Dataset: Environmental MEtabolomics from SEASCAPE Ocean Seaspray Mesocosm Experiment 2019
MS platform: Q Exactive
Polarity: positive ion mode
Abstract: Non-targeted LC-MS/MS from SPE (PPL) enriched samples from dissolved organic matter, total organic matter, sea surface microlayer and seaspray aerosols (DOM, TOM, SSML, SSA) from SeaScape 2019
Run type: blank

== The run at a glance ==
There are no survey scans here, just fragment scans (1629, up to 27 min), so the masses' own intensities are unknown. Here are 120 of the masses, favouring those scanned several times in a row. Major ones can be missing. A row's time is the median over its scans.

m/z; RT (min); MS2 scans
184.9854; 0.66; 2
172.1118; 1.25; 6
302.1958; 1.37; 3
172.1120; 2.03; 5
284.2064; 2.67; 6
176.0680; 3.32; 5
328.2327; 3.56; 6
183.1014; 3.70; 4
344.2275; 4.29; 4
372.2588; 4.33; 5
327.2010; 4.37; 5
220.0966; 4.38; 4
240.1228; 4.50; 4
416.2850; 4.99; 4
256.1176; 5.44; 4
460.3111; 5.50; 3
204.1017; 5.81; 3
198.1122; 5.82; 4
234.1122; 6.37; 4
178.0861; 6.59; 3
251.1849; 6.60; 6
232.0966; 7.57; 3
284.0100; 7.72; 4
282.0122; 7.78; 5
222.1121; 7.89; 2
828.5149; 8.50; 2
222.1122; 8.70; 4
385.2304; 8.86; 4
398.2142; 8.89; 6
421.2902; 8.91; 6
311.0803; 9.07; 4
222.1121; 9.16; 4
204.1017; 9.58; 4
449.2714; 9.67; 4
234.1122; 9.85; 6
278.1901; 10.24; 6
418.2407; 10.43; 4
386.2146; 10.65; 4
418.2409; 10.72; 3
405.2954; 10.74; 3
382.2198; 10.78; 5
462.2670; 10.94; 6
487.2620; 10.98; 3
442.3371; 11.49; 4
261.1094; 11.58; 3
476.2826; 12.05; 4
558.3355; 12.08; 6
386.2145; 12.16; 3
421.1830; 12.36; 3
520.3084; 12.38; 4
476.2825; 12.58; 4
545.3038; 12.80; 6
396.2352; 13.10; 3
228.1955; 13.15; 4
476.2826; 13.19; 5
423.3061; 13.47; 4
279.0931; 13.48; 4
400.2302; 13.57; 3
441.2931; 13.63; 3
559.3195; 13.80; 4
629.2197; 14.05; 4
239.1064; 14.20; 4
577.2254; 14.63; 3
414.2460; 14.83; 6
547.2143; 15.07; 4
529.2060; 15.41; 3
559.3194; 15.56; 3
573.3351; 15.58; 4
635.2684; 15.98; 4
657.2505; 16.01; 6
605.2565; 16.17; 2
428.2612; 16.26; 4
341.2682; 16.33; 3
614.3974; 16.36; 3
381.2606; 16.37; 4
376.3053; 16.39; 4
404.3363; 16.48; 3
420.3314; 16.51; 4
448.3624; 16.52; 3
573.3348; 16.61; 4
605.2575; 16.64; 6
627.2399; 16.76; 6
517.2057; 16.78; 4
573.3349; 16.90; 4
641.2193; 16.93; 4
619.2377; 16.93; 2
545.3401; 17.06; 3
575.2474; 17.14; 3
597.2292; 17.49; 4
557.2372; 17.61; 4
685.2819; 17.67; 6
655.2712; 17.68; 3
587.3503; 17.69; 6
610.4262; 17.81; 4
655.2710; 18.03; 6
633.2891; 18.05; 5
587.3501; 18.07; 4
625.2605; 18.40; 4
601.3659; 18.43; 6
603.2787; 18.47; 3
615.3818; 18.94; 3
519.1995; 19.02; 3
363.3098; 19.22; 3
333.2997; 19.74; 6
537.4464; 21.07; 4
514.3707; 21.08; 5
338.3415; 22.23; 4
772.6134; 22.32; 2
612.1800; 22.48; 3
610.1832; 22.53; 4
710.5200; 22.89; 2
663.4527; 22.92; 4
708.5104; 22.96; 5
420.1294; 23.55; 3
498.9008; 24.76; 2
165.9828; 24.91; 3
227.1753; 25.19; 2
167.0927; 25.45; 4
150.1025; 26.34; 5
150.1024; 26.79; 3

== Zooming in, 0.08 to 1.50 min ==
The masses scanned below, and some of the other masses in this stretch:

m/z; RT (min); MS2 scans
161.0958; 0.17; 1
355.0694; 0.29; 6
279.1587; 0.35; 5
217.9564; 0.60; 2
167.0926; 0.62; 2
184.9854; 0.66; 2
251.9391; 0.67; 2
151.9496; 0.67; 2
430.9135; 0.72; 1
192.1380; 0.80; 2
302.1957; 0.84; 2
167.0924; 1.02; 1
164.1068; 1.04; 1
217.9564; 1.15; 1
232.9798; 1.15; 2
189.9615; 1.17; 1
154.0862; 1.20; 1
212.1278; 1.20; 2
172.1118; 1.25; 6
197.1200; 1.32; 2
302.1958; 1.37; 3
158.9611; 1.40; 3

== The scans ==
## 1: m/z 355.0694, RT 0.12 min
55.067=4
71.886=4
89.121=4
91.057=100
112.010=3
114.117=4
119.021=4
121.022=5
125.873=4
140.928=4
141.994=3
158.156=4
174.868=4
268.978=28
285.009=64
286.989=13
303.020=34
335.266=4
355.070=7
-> Likely siloxane background ion. A better scan would help confirm this. Estimated probability 0.93.

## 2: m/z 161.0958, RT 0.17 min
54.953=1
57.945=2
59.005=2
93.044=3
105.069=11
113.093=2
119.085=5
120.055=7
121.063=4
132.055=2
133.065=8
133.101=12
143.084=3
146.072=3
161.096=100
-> Ion formula C11H13O+; adduct and structure open. A better scan would help confirm this. Estimated probability 0.98.
Peak formulas, by exact mass: 105.069 C8H9+ loss of C3H4O; 119.085 C9H11+ loss of C2H2O; 133.065 C9H9O+ loss of C2H4; 133.101 C10H13+ loss of CO; 143.084 C11H11+ loss of H2O; 146.072 C10H10O+•; 161.096 C11H13O+ (precursor)

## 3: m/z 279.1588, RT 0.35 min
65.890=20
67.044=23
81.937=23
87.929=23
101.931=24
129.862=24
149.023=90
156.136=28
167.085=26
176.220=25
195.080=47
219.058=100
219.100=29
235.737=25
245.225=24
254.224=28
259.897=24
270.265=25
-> Ion C16H23O4+, likely [M+H]+ of C16H22O4; structure open.

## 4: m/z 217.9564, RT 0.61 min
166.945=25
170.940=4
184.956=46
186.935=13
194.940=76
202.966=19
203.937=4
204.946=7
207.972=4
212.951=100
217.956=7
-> Likely inorganic or metal-containing ion. Estimated probability 0.80.

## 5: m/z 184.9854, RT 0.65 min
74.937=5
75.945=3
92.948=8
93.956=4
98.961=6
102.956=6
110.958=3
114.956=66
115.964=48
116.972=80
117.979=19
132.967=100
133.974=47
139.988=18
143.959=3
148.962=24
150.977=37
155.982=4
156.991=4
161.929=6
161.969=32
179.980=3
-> Likely inorganic or metal-containing ion. Estimated probability 0.80.

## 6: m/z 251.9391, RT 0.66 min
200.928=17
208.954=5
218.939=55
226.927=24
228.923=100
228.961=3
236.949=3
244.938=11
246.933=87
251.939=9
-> Likely inorganic or metal-containing ion. Estimated probability 0.80.

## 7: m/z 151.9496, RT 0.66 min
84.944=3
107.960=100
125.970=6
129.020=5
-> Likely inorganic or metal-containing ion. Estimated probability 0.80.

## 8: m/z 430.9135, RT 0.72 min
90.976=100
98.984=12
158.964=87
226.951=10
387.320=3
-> Likely salt cluster ion. Estimated probability 0.84.

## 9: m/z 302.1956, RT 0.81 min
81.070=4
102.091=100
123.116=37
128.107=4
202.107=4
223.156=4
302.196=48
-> Tentatively CC1(C)CC(OC(=O)CCC(=O)O)CC(C)(C)N1CCO (C15H27NO5, [M+H]+). Estimated probability 0.65.
Peak formulas, by exact mass: 102.091 C5H12NO+; 123.116 C9H15+; 128.107 C7H14NO+; 202.107 C9H16NO4+; 302.196 C15H28NO5+ (precursor)
Candidates for C15H27NO5 [M+H]+, with the chance of each: CC1(C)CC(OC(=O)CCC(=O)O)CC(C)(C)N1CCO (0.65); CC1(C)CC(O)CC(C)(C)N1CCOC(=O)CCC(=O)O (0.05); CCON1C(C)(C)CC(OC(=O)CCC(=O)O)CC1(C)C (0.04); CC(O)N1C(C)(C)CC(OC(=O)CCC(=O)O)CC1(C)C (0.03); not listed (0.23)

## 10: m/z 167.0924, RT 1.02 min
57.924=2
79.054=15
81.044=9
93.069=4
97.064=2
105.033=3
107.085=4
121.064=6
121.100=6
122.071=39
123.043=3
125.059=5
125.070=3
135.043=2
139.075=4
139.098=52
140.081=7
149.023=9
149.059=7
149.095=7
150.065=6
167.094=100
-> Ion C7H11N4O+, likely [M+H]+ of C7H10N4O; structure open. Estimated probability 0.89. Likely class: Diazines.
Peak formulas, by exact mass: 81.044 C4H5N2+ loss of C3H6N2O; 121.064 C6H7N3+•; 122.071 C6H8N3+ loss of CH3NO; 125.070 C6H9N2O+ loss of CH2N2; 139.098 C6H11N4+ loss of CO; 140.081 C6H10N3O+ loss of HCN; 149.059 C7H7N3O+•; 150.065 C7H8N3O+ loss of NH3; 167.094 C7H11N4O+ (precursor)
Candidates for C7H10N4O [M+H]+, with the chance of each: 4-amino-5-formamidomethyl-2-methylpyrimidine, Cc1ncc(CNC=O)c(N)n1 (0.49); not listed (0.51)

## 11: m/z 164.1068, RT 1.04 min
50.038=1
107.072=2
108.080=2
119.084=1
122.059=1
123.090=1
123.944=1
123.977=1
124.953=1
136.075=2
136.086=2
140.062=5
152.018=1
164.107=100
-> Ion C10H14NO+, likely [M+H]+ of C10H13NO; structure open.

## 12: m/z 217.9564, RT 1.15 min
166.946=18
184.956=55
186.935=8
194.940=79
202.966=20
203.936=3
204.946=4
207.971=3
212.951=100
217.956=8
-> Likely inorganic or metal-containing ion. Estimated probability 0.80.

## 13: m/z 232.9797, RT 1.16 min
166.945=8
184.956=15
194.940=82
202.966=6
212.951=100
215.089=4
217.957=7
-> Likely inorganic or metal-containing ion. Estimated probability 0.80.

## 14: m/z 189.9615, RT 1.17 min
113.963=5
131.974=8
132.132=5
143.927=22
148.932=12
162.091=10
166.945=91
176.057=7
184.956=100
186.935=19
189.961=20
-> Likely inorganic or metal-containing ion. Estimated probability 0.80.

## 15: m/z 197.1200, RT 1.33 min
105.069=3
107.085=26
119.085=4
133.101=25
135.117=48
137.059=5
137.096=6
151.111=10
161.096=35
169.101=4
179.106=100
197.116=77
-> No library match. No formula scored well.

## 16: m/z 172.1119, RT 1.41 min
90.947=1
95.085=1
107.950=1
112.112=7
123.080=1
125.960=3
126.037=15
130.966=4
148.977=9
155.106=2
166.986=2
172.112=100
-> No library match. No formula scored well.

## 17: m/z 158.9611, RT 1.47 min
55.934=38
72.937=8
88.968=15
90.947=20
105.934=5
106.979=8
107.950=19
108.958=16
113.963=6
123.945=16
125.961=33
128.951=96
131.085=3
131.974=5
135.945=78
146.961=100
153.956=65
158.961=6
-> Likely inorganic or metal-containing ion. Estimated probability 0.80.

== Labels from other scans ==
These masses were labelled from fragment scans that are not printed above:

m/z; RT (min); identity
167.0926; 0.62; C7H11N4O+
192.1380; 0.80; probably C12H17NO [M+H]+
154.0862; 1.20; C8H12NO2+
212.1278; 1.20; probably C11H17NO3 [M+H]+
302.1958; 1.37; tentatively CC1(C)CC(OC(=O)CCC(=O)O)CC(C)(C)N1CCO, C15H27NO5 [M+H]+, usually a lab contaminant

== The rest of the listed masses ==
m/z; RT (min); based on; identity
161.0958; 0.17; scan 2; probably C11H13O+
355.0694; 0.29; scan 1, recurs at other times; probably a siloxane background ion (perhaps background, or a peak's tail)
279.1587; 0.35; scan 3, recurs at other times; probably C16H22O4 [M+H]+ (perhaps background, or a peak's tail)
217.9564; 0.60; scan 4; probably an inorganic or metal-containing ion
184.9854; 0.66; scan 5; probably an inorganic or metal-containing ion
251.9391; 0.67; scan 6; probably an inorganic or metal-containing ion
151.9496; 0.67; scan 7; probably an inorganic or metal-containing ion
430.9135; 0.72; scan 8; probably a salt cluster ion
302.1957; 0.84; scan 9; tentatively CC1(C)CC(OC(=O)CCC(=O)O)CC(C)(C)N1CCO, C15H27NO5 [M+H]+, usually a lab contaminant
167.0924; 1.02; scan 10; probably C7H10N4O [M+H]+
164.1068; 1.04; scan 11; probably C10H13NO [M+H]+
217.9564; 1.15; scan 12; probably an inorganic or metal-containing ion
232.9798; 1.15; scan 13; probably an inorganic or metal-containing ion
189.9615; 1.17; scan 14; probably an inorganic or metal-containing ion
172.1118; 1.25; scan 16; unassigned
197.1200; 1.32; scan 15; unassigned
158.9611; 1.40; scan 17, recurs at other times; probably an inorganic or metal-containing ion (perhaps background, or a peak's tail)